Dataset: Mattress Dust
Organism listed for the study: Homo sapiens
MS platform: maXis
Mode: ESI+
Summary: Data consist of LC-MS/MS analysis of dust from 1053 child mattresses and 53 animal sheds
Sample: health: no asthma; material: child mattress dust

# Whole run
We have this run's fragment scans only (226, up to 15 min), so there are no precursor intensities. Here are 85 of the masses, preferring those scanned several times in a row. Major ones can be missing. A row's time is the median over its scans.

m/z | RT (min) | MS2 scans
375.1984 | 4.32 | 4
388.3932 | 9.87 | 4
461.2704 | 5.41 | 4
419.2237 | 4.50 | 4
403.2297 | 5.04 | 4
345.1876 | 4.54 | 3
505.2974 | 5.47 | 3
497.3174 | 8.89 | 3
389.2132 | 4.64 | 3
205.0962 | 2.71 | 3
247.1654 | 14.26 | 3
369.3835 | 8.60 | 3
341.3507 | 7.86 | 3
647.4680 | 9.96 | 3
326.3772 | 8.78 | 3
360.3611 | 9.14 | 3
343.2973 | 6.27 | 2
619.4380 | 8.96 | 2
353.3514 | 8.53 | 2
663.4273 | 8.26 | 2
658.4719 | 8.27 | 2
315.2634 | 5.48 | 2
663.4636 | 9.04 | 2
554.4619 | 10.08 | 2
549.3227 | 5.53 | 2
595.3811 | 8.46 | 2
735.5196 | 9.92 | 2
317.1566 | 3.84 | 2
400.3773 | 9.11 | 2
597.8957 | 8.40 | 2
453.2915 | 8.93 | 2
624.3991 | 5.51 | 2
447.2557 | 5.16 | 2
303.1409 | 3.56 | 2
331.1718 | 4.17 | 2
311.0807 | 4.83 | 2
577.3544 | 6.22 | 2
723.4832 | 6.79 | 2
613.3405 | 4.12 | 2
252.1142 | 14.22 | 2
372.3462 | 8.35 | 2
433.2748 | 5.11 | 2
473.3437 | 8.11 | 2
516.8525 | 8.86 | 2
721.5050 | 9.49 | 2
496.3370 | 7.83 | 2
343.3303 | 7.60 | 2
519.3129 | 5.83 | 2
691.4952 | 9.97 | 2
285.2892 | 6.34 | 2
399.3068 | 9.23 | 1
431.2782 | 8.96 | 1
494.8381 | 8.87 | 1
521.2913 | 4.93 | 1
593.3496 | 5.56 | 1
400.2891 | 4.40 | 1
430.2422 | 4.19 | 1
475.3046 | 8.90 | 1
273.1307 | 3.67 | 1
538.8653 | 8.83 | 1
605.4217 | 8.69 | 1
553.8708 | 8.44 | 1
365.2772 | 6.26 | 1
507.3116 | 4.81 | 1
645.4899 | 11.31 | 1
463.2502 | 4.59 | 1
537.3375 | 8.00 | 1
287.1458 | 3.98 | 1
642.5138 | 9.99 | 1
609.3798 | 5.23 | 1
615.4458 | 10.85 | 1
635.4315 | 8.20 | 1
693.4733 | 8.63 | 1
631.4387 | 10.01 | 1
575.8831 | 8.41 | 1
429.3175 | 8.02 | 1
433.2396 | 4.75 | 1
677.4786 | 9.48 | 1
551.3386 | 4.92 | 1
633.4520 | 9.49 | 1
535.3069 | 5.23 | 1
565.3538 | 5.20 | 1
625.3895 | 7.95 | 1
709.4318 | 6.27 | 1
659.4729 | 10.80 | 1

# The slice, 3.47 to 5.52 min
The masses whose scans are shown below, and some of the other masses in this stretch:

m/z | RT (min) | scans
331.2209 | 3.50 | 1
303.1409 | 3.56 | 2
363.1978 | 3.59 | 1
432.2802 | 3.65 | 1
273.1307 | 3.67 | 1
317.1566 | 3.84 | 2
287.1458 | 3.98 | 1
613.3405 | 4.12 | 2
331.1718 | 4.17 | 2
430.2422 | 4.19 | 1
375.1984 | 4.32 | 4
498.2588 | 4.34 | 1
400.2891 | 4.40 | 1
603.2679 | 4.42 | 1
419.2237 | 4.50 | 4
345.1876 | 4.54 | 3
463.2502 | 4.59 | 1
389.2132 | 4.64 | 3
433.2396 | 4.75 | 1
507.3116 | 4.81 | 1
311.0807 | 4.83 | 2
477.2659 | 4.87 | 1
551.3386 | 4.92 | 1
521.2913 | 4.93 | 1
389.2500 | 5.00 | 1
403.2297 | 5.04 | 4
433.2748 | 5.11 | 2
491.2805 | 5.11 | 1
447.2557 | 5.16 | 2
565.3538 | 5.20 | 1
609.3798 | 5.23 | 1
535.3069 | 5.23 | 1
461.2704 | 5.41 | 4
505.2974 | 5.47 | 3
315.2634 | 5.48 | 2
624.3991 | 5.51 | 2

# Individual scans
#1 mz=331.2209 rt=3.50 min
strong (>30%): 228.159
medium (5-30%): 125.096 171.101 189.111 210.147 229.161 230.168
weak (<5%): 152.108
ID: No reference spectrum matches. Ranked ion formulas (unconfirmed): C16H31N2O5+, score 0.27.

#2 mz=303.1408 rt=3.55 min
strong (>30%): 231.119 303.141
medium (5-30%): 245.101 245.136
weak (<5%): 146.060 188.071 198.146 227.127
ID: [M+Na]+ of C12H24O7; best candidate, uncertain: COCCOCCOCCOCCOCCC(=O)O. (p = 0.54).
Peaks:
303.141 C12H24NaO7+ precursor
231.119 C9H20NaO5+ (loss of C3H4O2)
Candidates for C12H24O7 [M+Na]+, with the chance of each:
COCCOCCOCCOCCOCCC(=O)O 0.54
other 0.46

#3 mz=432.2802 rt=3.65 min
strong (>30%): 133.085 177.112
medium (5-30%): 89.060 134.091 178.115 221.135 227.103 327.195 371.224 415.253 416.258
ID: Likely Nonaethylene glycol, OCCOCCOCCOCCOCCOCCOCCOCCOCCO (C18H38O10, [M+NH4]+). (p = 0.90). Likely class: Organooxygen compounds.
Peaks:
415.253 C18H39O10+ (loss of NH3)
371.224 C16H35O9+ (loss of C2H7NO)
177.112 C8H17O4+
133.085 C6H13O3+
89.060 C4H9O2+
Candidates for C18H38O10 [M+NH4]+, with the chance of each:
Nonaethylene glycol, OCCOCCOCCOCCOCCOCCOCCOCCOCCO 0.90
other 0.10

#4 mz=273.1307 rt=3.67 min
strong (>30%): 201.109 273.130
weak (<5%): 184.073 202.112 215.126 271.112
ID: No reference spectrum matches. No confident formula.

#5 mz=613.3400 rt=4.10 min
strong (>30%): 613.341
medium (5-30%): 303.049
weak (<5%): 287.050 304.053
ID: The ion is C26H54NaO14+. This ion alone may not settle the call.

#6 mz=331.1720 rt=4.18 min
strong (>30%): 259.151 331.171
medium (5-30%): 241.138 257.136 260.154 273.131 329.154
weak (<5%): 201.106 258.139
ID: C14H28NaO7+; most likely C14H28O7 as [M+Na]+. No structure assigned. This scan alone may not settle the call. (p = 0.79).
Candidates for C14H28O7 [M+Na]+, with the chance of each:
CCCOCCOCCOCCOCCOCCC(=O)O 0.12
2-[2-[2-[2-(2-butoxyethoxy)ethoxy]ethoxy]ethoxy]acetic acid, CCCCOCCOCCOCCOCCOCC(=O)O 0.08
CC(CO)OCC(C)OCC(C)OCC(C)OCC(=O)O 0.03
other 0.77

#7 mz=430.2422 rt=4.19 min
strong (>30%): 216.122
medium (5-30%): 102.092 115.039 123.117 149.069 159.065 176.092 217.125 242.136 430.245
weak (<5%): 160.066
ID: Likely COC(=O)CCC(=O)OCCN1C(C)(C)CC(OC(=O)CCC(=O)OC)CC1(C)C (C21H35NO8, [M+H]+). (p = 0.78).
Peaks:
430.245 C21H36NO8+ precursor
242.136 C12H20NO4+
216.122 C10H18NO4+
176.092 C7H14NO4+
159.065 C7H11O4+
123.117 C9H15+
115.039 C5H7O3+
102.092 C5H12NO+
Candidates for C21H35NO8 [M+H]+, with the chance of each:
COC(=O)CCC(=O)OCCN1C(C)(C)CC(OC(=O)CCC(=O)OC)CC1(C)C 0.78
other 0.22

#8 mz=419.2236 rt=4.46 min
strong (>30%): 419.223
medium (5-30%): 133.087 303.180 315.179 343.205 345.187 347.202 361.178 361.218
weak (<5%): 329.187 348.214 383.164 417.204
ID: C18H36NaO9+; most likely C18H36O9 as [M+Na]+. No structure assigned. This scan alone may not settle the call. (p = 0.71).
Peaks:
419.223 C18H36NaO9+ precursor
347.202 C15H32NaO7+ (loss of C3H4O2)
343.205 C16H32NaO6+ (loss of C2H4O3)
133.087 C6H13O3+
Candidates for C18H36O9 [M+Na]+, with the chance of each:
CCCOCCOCCOCCOCCOCCOCCOCCC(=O)O 0.04
O=C(O)CCOCCCOCCCOCCCOCCCOCC(O)CO (in silico) 0.03
CC(C)OCCOCCOCCOCCOCCOCCOCCC(=O)O 0.03
other 0.90

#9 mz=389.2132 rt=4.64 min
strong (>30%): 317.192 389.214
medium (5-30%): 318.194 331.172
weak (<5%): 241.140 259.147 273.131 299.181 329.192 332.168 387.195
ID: [M+Na]+ of C17H34O8; best candidate, uncertain: CCCCOCCOCCOCCOCCOCCOCCC(=O)O. This scan alone may not settle the call. (p = 0.63).
Peaks:
389.214 C17H34NaO8+ precursor
329.192 C15H30NaO6+ (loss of C2H4O2)
299.181 C14H28NaO5+ (loss of C3H6O3)
241.140 C11H22NaO4+
Candidates for C17H34O8 [M+Na]+, with the chance of each:
CCCCOCCOCCOCCOCCOCCOCCC(=O)O 0.63
other 0.37

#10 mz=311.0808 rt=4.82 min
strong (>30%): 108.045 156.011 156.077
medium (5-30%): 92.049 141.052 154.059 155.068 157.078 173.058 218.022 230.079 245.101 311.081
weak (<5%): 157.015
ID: Likely Sulfadimethoxine, COc1cc(NS(=O)(=O)c2ccc(N)cc2)nc(OC)n1 (C12H14N4O4S, [M+H]+). (p = 0.78). Likely class: Benzene and substituted derivatives.
Peaks:
311.081 C12H15N4O4S+ precursor
245.101 C12H13N4O2+ (loss of H2O2S)
156.077 C6H10N3O2+
156.011 C6H6NO2S+
154.059 C6H8N3O2+
108.045 C6H6NO+
92.049 C6H6N+
Candidates for C12H14N4O4S [M+H]+, with the chance of each:
Sulfadimethoxine, COc1cc(NS(=O)(=O)c2ccc(N)cc2)nc(OC)n1 0.78
sulphamoprine, COc1cc(OC)nc(NS(=O)(=O)c2ccc(N)cc2)n1 0.09
Sulfadoxine, COc1ncnc(NS(=O)(=O)c2ccc(N)cc2)c1OC 0.05
other 0.08

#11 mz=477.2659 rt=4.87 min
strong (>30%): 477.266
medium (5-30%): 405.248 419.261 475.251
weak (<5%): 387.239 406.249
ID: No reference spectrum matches. Ranked ion formulas (unconfirmed): C27H41O5S+, score 0.28.

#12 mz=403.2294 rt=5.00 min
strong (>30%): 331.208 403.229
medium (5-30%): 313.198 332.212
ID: C18H36NaO8+; most likely C18H36O8 as [M+Na]+. No structure assigned. (p = 0.85)

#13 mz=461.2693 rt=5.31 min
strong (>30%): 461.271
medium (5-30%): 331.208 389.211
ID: C21H42NaO9+; most likely C21H42O9 as [M+Na]+. No structure assigned. This scan alone may not settle the call. (p = 0.72).
Peaks:
461.271 C21H42NaO9+ precursor
389.211 C17H34NaO8+ (loss of C4H8O)
Candidates for C21H42O9 [M+Na]+, with the chance of each:
CC(O)COC(C)COC(C)COC(C)COC(C)COC(C)COCCC(=O)O 0.17
CC(O)COC(C)COC(C)COC(C)COC(C)COC(C)COC(C)C(=O)O (in silico) 0.08
other 0.75

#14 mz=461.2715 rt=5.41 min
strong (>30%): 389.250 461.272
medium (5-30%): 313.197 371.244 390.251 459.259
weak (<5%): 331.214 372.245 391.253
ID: C21H42NaO9+; most likely C21H42O9 as [M+Na]+. No structure assigned. (p = 0.77).
Peaks:
461.272 C21H42NaO9+ precursor
331.214 C17H31O6+
313.197 C15H30NaO5+
Candidates for C21H42O9 [M+Na]+, with the chance of each:
CC(O)COC(C)COC(C)COC(C)COC(C)COC(C)COCCC(=O)O 0.24
CC(O)COC(C)COC(C)COC(C)COC(C)COC(C)COC(C)C(=O)O (in silico) 0.11
other 0.65

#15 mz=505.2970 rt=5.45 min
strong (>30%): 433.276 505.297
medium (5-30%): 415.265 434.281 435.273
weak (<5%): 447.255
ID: Tentative composition C23H46NaO10+. This ion alone may not settle the call. (p = 0.63)

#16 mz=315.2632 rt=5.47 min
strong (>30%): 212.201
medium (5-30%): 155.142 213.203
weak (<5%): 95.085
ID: [M+H]+ of C17H34N2O3; best candidate, uncertain: 2-[3-(decanoylamino)propyl-dimethylazaniumyl]acetate, CCCCCCCCCC(=O)NCCC[N+](C)(C)CC(=O)[O-]. (p = 0.54).
Peaks:
212.201 C13H26NO+
155.142 C10H19O+
Candidates for C17H34N2O3 [M+H]+, with the chance of each:
2-[3-(decanoylamino)propyl-dimethylazaniumyl]acetate, CCCCCCCCCC(=O)NCCC[N+](C)(C)CC(=O)[O-] 0.54
other 0.46

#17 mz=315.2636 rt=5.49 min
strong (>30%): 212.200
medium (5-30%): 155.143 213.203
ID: [M+H]+ of C17H34N2O3; best candidate, uncertain: 2-[3-(decanoylamino)propyl-dimethylazaniumyl]acetate, CCCCCCCCCC(=O)NCCC[N+](C)(C)CC(=O)[O-]. (p = 0.54).
Peaks:
212.200 C13H26NO+
155.143 C10H19O+
Candidates for C17H34N2O3 [M+H]+, with the chance of each:
2-[3-(decanoylamino)propyl-dimethylazaniumyl]acetate, CCCCCCCCCC(=O)NCCC[N+](C)(C)CC(=O)[O-] 0.54
other 0.46

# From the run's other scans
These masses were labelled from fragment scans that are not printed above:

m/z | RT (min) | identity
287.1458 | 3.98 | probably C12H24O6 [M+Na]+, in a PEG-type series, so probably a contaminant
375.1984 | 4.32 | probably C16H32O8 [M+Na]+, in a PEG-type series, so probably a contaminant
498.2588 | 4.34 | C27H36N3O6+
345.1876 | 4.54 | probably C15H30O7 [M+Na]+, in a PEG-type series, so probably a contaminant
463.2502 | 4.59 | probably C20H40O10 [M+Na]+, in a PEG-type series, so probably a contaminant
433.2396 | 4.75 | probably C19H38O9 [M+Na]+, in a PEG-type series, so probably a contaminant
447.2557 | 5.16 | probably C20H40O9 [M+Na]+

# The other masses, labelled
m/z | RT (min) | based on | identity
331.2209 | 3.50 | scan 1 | unlabelled
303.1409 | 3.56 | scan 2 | tentatively COCCOCCOCCOCCOCCC(=O)O, C12H24O7 [M+Na]+, usually a lab contaminant
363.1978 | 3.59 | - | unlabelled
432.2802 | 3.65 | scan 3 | likely Nonaethylene glycol, C18H38O10 [M+NH4]+, usually a lab contaminant
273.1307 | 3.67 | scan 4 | unlabelled
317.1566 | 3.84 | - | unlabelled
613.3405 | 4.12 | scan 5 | probably C26H54NaO14+
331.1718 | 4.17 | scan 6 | probably C14H28O7 [M+Na]+, in a PEG-type series, so probably a contaminant
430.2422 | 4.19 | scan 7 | likely COC(=O)CCC(=O)OCCN1C(C)(C)CC(OC(=O)CCC(=O)OC)CC1(C)C, C21H35NO8 [M+H]+, usually a lab contaminant
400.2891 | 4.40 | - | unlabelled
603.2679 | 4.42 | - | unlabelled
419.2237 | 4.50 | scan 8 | probably C18H36O9 [M+Na]+, in a PEG-type series, so probably a contaminant
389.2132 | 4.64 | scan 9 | tentatively CCCCOCCOCCOCCOCCOCCOCCC(=O)O, C17H34O8 [M+Na]+, usually a lab contaminant
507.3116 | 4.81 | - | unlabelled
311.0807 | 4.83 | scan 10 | likely Sulfadimethoxine, C12H14N4O4S [M+H]+, often an added standard
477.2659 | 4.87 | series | probably an ethoxylated polymer, one of a series 44.026 Da apart in neutral mass
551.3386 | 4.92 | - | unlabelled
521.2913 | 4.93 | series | probably an ethoxylated polymer, one of a series 44.026 Da apart in neutral mass
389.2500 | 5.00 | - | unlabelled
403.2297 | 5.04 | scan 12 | probably C18H36O8 [M+Na]+
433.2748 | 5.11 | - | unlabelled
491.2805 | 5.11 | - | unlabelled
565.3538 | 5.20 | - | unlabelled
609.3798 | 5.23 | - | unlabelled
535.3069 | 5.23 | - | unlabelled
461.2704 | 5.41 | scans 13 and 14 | probably C21H42O9 [M+Na]+
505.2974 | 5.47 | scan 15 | tentatively C23H46NaO10+
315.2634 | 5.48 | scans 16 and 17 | tentatively 2-[3-(decanoylamino)propyl-dimethylazaniumyl]acetate, C17H34N2O3 [M+H]+, usually a lab contaminant
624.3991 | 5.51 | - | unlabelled